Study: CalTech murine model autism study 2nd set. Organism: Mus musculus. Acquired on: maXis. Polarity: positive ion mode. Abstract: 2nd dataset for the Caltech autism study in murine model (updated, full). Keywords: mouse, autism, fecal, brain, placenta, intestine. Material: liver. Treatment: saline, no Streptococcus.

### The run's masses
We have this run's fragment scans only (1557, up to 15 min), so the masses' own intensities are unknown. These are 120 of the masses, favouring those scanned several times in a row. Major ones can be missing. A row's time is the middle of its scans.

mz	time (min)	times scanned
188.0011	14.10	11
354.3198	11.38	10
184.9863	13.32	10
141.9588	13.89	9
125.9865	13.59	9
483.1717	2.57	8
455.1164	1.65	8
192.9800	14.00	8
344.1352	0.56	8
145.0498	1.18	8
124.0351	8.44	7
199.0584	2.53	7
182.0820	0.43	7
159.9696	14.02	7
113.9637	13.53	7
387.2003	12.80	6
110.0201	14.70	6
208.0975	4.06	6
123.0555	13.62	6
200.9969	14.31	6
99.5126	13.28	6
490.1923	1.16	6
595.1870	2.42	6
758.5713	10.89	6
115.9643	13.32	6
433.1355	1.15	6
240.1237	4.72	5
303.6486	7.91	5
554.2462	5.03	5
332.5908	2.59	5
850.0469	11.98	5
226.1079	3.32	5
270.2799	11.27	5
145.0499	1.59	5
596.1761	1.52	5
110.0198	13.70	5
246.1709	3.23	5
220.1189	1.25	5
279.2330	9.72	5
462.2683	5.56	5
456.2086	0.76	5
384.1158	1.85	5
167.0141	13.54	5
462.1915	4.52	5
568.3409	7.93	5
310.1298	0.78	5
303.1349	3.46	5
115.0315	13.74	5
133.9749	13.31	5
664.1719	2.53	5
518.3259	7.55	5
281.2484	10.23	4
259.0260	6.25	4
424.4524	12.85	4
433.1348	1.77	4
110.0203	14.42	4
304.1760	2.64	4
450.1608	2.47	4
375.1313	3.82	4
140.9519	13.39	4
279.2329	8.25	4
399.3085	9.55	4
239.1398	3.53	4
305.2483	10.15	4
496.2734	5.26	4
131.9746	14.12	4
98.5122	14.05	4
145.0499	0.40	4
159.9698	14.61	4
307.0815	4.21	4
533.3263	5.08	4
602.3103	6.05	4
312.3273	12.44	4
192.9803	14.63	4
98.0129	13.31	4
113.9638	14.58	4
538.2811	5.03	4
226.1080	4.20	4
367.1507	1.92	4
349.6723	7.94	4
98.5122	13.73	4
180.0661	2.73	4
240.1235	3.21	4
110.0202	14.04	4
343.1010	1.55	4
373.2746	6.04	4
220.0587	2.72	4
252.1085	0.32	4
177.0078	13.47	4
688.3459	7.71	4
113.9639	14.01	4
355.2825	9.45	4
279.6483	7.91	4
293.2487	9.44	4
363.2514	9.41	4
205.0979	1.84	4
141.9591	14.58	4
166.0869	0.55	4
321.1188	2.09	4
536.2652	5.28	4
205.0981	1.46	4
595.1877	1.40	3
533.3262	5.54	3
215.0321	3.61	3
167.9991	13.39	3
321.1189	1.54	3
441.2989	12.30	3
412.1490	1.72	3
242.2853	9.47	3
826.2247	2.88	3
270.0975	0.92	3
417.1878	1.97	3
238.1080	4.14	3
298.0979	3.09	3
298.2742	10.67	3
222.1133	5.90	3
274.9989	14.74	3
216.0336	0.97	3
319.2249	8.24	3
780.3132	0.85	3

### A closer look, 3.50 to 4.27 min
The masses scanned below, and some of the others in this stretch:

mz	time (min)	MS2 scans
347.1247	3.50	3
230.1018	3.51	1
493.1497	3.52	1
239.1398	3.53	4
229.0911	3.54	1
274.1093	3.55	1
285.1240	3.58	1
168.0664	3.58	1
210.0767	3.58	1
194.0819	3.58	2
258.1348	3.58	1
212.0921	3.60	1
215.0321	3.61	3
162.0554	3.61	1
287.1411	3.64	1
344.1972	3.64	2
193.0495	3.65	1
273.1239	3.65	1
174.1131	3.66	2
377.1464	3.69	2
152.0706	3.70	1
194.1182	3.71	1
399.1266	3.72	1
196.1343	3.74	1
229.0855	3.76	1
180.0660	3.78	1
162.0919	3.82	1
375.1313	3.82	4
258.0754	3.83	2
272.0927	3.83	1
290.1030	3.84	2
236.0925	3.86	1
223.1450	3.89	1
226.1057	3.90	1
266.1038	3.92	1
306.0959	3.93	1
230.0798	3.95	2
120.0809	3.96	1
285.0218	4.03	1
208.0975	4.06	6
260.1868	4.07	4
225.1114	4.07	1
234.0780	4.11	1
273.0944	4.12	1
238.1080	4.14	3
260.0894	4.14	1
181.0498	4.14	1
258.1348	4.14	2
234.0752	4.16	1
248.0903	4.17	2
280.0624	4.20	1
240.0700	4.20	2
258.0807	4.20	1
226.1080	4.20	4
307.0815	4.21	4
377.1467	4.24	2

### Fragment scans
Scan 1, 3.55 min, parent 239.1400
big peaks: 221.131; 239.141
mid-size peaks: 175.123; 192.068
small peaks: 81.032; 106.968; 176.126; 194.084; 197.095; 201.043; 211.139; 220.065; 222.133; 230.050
Best ion formula, uncertain: C12H19N2O3+. A better scan would help confirm this.

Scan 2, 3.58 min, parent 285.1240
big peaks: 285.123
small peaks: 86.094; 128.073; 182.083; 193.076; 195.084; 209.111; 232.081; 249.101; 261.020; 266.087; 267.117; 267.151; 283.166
Best ion formula, uncertain: C16H17N2O3+.

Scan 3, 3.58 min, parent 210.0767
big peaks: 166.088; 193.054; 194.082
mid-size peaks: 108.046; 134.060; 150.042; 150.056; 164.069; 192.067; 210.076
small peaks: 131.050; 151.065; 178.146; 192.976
Likely formula C10H11NO4 ([M+H]+, ion C10H12NO4+).

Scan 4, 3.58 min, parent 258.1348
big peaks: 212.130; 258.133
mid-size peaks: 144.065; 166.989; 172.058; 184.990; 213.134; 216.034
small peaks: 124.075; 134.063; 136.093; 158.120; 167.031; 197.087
Best ion formula, uncertain: C12H20NO5+.

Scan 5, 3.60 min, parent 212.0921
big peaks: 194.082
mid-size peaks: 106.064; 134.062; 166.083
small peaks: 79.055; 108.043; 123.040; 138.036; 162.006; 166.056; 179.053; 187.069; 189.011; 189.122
Likely formula C10H13NO4 ([M+H]+, ion C10H14NO4+).
Annotated peaks:
  194.082 C10H12NO3+ loss of H2O
  79.055 C6H7+
Ranked candidates for C10H13NO4 [M+H]+:
  Makomotine D, COC(=O)C(C)n1c(C=O)ccc1CO (7%)
  CJ-14, COC(=O)c1ccc(C(O)C(C)O)cn1 (3%)
  none of these (90%)

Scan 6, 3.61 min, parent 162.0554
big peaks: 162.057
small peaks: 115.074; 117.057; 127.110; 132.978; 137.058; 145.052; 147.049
Best ion formula, uncertain: C9H8NO2+.

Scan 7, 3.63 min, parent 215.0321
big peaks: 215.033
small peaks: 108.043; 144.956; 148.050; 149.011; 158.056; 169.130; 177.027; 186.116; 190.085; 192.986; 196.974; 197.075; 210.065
Best ion formula, uncertain: C10H8NaO4+. Another ion of the same compound would help confirm this.

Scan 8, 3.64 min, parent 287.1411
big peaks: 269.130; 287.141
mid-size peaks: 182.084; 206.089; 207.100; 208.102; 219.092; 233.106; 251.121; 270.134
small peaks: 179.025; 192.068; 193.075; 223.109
Best ion formula, uncertain: C16H19N2O3+. A better scan would help confirm this.

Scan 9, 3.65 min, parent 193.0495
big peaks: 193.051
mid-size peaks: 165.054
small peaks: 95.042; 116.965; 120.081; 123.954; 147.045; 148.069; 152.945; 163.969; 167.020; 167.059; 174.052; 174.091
Comes out with scan 3, and together they fit one molecule, C10H11NO4, as [M+H]+ there and [M+H-NH3]+ here. Without that clue: Precursor loses CO to 165.054.

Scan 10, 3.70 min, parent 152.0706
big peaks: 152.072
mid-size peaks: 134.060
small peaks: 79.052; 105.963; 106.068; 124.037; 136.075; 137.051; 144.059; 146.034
Ion formula C8H10NO2+; adduct and structure open. A better scan would help confirm this.

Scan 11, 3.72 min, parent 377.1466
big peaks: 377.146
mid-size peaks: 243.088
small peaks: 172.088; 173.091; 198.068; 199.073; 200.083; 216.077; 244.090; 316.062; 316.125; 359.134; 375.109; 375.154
Putatively Riboflavin (C17H20N4O6, [M+H]+): Cc1cc2nc3c(=O)[nH]c(=O)nc-3n(CC(O)C(O)C(O)CO)c2cc1C Stereochemistry is not determined. Belongs to Organoheterocyclic compounds > Pteridines and derivatives.
Annotated peaks:
  377.146 precursor
  359.134 C17H19N4O5+ loss of H2O
  172.088 C10H10N3+

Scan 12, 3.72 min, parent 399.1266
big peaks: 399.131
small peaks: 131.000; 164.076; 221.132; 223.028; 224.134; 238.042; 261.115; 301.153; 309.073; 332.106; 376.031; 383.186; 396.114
Appears at about the same time as scan 11, and the two masses fit one molecule, C17H20N4O6, as [M+H]+ there and [M+Na]+ here. The ion is then C17H20N4NaO6+.

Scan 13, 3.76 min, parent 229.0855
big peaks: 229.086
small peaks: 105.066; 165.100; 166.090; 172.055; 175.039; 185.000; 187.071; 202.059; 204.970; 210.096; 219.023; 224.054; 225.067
Best ion formula, uncertain: C14H13O3+. A better scan would help confirm this.

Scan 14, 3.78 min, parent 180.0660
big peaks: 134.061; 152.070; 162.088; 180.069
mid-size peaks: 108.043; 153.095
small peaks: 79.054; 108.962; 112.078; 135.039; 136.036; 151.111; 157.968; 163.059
Precursor loses CO to 152.070, CH2O2 to 134.061. Fragments with one fitting formula: 79.054 C6H7+.

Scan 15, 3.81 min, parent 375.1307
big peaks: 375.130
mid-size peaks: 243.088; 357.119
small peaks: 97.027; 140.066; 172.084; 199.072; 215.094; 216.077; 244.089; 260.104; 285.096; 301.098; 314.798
Likely formula C17H18N4O6 ([M+H]+, ion C17H19N4O6+).
Annotated peaks:
  375.130 precursor
  357.119 C17H17N4O5+ loss of H2O
  285.096 C11H15N3O6+•
  260.104 C13H14N3O3+
  243.088 C12H11N4O2+
  216.077 C11H10N3O2+
  199.072 C8H11N2O4+
Ranked candidates for C17H18N4O6 [M+H]+:
  Vitamin B2 aldehyde, Cc1cc2nc3c(=O)[nH]c(=O)nc-3n(CC(O)C(O)C(O)C=O)c2cc1C (25%)
  Cc1cc2nc3c(=O)[nH]c(=O)nc-3n(CC3OC(O)C(O)C3O)c2cc1C (12%)
  Cc1cc2nc3c(=O)[nH]c(=O)nc-3n(CC(O)C(O)C(=O)CO)c2cc1C (6%)
  Cc1cc2nc3c(=O)[nH]c(=O)nc-3n(C3OC(CO)C(O)C3O)c2cc1C (4%)
  none of these (53%)

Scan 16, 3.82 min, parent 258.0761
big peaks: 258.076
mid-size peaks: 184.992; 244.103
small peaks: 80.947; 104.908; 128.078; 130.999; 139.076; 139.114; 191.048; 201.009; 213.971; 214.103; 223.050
Best ion formula, uncertain: C14H12NO4+. This spectrum alone may not be enough to confirm it.

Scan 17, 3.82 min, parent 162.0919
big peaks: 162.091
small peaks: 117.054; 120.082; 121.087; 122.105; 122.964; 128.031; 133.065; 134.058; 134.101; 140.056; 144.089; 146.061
Likely formula C10H11NO ([M+H]+, ion C10H12NO+).

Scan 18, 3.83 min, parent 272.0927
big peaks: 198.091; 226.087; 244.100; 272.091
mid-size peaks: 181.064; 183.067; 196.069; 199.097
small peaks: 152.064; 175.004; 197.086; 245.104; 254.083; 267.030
Likely formula C15H13NO4 ([M+H]+, ion C15H14NO4+).

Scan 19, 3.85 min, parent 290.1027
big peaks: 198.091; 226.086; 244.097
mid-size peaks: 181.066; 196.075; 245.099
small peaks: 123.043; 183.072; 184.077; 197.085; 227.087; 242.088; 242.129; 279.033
Likely formula C15H15NO5 ([M+H]+, ion C15H16NO5+).
Annotated peaks:
  244.097 C14H14NO3+ loss of CH2O2
  226.086 C14H12NO2+ loss of CH2O2 + H2O
  198.091 C13H12NO+ loss of C2H4O4
  196.075 C13H10NO+ loss of C2H6O4
  184.077 C12H10NO+
  181.066 C13H9O+

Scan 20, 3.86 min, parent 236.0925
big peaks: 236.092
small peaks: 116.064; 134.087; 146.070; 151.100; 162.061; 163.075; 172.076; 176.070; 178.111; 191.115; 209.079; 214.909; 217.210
Best ion formula, uncertain: C12H14NO4+.

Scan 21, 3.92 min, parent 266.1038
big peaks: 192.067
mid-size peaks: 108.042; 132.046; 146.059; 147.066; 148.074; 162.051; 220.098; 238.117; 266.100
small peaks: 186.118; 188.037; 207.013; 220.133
Likely formula C13H15NO5 ([M+H]+, ion C13H16NO5+).

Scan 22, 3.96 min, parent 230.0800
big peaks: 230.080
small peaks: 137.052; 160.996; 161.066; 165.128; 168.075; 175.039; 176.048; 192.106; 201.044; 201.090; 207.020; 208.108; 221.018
Ion formula C11H13NNaO3+; adduct and structure open. Another ion of the same compound would help confirm this.

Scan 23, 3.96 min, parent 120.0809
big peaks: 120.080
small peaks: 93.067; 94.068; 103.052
Ion formula C8H10N+; adduct and structure open. Possibly formed in the source.

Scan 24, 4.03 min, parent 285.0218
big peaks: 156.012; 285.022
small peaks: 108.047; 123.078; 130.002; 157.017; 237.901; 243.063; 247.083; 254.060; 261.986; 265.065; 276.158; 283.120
[M+H]+ of C10H9ClN4O2S; best candidate, uncertain: Sulfachloropyridazine, Nc1ccc(S(=O)(=O)Nc2ccc(Cl)nn2)cc1. Likely class: Benzene and substituted derivatives.
Annotated peaks:
  285.022 precursor
  156.012 C6H6NO2S+
Ranked candidates for C10H9ClN4O2S [M+H]+:
  Sulfachloropyridazine, Nc1ccc(S(=O)(=O)Nc2ccc(Cl)nn2)cc1 (57%)
  Sulfaclozine, Nc1ccc(S(=O)(=O)Nc2cncc(Cl)n2)cc1 (36%)
  none of these (7%)

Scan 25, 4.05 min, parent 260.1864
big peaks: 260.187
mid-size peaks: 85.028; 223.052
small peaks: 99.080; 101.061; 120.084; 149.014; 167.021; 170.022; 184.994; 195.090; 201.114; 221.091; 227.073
Best ion formula, uncertain: C13H26NO4+.

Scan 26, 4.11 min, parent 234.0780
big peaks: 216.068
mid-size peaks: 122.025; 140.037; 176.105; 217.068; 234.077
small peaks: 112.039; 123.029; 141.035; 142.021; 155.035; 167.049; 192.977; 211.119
Best ion formula, uncertain: C12H12NO4+. A better scan would help confirm this.

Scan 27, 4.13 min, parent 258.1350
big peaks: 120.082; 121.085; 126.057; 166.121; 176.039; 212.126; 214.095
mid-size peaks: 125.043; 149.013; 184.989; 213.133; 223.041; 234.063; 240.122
Fragments with one fitting formula: 121.085 C5H13O3+, 120.082 C8H10N+. Often a marker: 120.082 (phenylalanine immonium); isomers are possible.

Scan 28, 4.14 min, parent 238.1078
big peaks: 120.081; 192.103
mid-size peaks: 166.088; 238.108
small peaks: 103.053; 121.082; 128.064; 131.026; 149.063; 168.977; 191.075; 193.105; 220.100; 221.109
[M+H]+ of C12H15NO4; best candidate, uncertain: N-lactoyl-phenylalanine, CC(O)C(=O)NC(Cc1ccccc1)C(=O)O. Likely class: Carboxylic acids and derivatives.
Annotated peaks:
  238.108 precursor
  192.103 C11H14NO2+ loss of CH2O2
  120.081 C8H10N+
Ranked candidates for C12H15NO4 [M+H]+:
  N-lactoyl-phenylalanine, CC(O)C(=O)NC(Cc1ccccc1)C(=O)O (61%)
  3-hydroxypropionyl phenylalanine, O=C(CCO)NC(Cc1ccccc1)C(=O)O (7%)
  none of these (32%)

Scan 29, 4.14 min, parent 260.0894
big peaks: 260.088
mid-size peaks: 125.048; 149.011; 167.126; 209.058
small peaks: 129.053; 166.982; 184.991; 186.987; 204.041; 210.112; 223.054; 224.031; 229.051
Appears at about the same time as scan 28, and the two masses fit one molecule, C12H15NO4, as [M+H]+ there and [M+Na]+ here. That would make the ion C12H15NNaO4+.

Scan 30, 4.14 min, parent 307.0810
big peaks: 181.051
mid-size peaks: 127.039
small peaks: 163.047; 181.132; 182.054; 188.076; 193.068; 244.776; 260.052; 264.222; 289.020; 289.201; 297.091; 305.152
Likely formula C15H14O7 ([M+H]+, ion C15H15O7+). A better scan would help confirm this.
Annotated peaks:
  181.051 C9H9O4+
  127.039 C6H7O3+

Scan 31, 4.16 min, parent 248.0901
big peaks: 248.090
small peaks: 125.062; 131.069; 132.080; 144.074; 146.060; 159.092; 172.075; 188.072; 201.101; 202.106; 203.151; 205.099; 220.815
Ion formula C11H15NNaO4+; adduct and structure open. Another ion of the same compound would help confirm this.

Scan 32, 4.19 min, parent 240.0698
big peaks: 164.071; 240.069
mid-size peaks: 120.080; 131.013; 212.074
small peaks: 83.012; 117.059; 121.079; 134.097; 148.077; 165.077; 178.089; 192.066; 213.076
Best ion formula, uncertain: C11H14NO3S+.
Annotated peaks:
  240.069 precursor
  212.074 C10H14NO2S+ loss of CO
  192.066 C10H10NO3+ loss of CH4S
  164.071 C9H10NO2+ loss of C2H4OS
  134.097 C9H12N+
  120.080 C8H10N+
  117.059 C8H7N+•
  83.012 C4H3O2+
Ranked candidates for C11H13NO3S [M+H]+:
  CSCCC1C(=O)OCc2ccc(C=O)n21 (10%)
  none of these (90%)

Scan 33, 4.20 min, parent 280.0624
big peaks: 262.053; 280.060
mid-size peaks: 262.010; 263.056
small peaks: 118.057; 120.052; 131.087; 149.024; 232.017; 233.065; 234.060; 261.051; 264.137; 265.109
Best ion formula, uncertain: C11H15NNaO4S+. Another ion of the same compound would help confirm this.

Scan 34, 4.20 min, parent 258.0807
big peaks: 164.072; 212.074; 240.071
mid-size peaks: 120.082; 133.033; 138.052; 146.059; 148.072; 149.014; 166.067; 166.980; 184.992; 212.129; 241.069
Likely formula C11H15NO4S ([M+H]+, ion C11H16NO4S+).
Annotated peaks:
  240.071 C11H14NO3S+ loss of H2O
  212.074 C10H14NO2S+ loss of CH2O2
  184.992 C7H5O4S+ loss of C4H11N
  164.072 C9H10NO2+ loss of C2H6O2S
  133.033 C5H9O2S+
  120.082 C8H10N+

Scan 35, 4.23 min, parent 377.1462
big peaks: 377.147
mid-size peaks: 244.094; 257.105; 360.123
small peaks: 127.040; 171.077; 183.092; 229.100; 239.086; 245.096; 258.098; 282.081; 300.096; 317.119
Best ion formula, uncertain: C17H21N4O6+.
Annotated peaks:
  377.147 precursor
  300.096 C15H14N3O4+ loss of C2H7NO2
  258.098 C11H16NO6+
  257.105 C13H13N4O2+
  244.094 C9H14N3O5+
  183.092 C12H11N2+
  171.077 C7H11N2O3+
  127.040 C6H7O3+

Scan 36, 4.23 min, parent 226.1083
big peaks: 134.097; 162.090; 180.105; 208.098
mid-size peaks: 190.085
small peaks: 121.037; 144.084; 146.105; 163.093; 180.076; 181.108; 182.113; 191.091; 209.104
Likely formula C11H15NO4 ([M+H]+, ion C11H16NO4+). A better scan would help confirm this.
Annotated peaks:
  208.098 C11H14NO3+ loss of H2O
  190.085 C11H12NO2+ loss of 2 H2O
  162.090 C10H12NO+ loss of CH2O2 + H2O
  134.097 C9H12N+ loss of C2H4O4

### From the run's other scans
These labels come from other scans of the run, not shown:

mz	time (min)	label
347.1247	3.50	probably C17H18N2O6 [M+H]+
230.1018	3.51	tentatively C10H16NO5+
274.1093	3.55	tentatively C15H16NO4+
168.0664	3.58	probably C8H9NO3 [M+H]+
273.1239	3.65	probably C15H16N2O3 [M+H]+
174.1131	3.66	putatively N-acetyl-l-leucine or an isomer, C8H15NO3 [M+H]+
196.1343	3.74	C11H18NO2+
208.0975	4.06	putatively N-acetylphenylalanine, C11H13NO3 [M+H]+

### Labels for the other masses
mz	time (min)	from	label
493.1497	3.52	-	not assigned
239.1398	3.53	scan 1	tentatively C12H19N2O3+
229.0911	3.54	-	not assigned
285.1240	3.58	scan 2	tentatively C16H17N2O3+
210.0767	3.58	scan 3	probably C10H11NO4 [M+H]+
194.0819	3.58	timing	probably [M+H-H2O]+ of the molecule that gives 212.0921 (C10H13NO4)
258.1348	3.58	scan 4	tentatively C12H20NO5+
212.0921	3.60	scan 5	probably C10H13NO4 [M+H]+
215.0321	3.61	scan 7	tentatively C10H8NaO4+
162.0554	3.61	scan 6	tentatively C9H8NO2+
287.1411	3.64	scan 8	tentatively C16H19N2O3+
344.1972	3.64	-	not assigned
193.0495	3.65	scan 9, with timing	probably [M+H-NH3]+ of the molecule that gives 210.0767 (C10H11NO4)
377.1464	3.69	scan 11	putatively Riboflavin, C17H20N4O6 [M+H]+
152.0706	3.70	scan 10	probably C8H10NO2+
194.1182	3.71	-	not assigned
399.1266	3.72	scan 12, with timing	probably [M+Na]+ of the molecule that gives 377.1464 (putatively Riboflavin)
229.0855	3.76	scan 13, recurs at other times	tentatively C14H13O3+ (perhaps background, or a peak's tail)
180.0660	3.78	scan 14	not assigned
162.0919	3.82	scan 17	probably C10H11NO [M+H]+
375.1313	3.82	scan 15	probably C17H18N4O6 [M+H]+
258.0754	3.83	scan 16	tentatively C14H12NO4+
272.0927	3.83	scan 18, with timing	probably [M+H-H2O]+ of the molecule that gives 290.1030 (C15H15NO5)
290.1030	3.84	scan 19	probably C15H15NO5 [M+H]+
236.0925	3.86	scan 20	tentatively C12H14NO4+
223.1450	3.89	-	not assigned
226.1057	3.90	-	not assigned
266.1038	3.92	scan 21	probably C13H15NO5 [M+H]+
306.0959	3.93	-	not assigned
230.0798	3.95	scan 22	probably C11H13NNaO3+
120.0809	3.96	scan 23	probably C8H10N+
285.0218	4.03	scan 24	tentatively Sulfachloropyridazine, C10H9ClN4O2S [M+H]+, often an added standard
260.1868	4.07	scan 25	tentatively C13H26NO4+
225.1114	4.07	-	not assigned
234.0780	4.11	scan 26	tentatively C12H12NO4+
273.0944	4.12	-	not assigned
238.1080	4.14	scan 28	tentatively N-lactoyl-phenylalanine, C12H15NO4 [M+H]+
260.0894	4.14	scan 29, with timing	probably [M+Na]+ of the molecule that gives 238.1080 (tentatively N-lactoyl-phenylalanine)
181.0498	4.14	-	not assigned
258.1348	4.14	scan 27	not assigned
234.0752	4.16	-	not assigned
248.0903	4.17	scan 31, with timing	probably [M+Na]+ of the molecule that gives 226.1080 (C11H15NO4)
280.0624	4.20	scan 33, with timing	probably [M+Na]+ of the molecule that gives 258.0807 (C11H15NO4S)
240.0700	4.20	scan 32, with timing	probably [M+H-H2O]+ of the molecule that gives 258.0807 (C11H15NO4S)
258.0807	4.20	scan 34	probably C11H15NO4S [M+H]+
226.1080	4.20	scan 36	probably C11H15NO4 [M+H]+
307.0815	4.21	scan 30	probably C15H14O7 [M+H]+
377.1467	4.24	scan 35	tentatively C17H21N4O6+

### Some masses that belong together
- At 3.58 min, 2 masses probably come from one molecule, C10H11NO4: 210.0767 [M+H]+ and 193.0495 [M+H-NH3]+.
- At 3.60 min, 2 masses probably come from one molecule, C10H13NO4: 212.0921 [M+H]+ and 194.0819 [M+H-H2O]+.
- At 3.69 min, 2 masses probably come from one molecule, putatively Riboflavin (C17H20N4O6): 377.1464 [M+H]+ and 399.1266 [M+Na]+.
- At 3.84 min, 2 masses probably come from one molecule, C15H15NO5: 290.1030 [M+H]+ and 272.0927 [M+H-H2O]+.
- At 4.14 min, 2 masses probably come from one molecule, tentatively N-lactoyl-phenylalanine (C12H15NO4): 238.1080 [M+H]+ and 260.0894 [M+Na]+.
- At 4.20 min, 3 masses probably come from one molecule, C11H15NO4S: 258.0807 [M+H]+, 280.0624 [M+Na]+ and 240.0700 [M+H-H2O]+.
- At 4.20 min, 2 masses probably come from one molecule, C11H15NO4: 226.1080 [M+H]+ and 248.0903 [M+Na]+.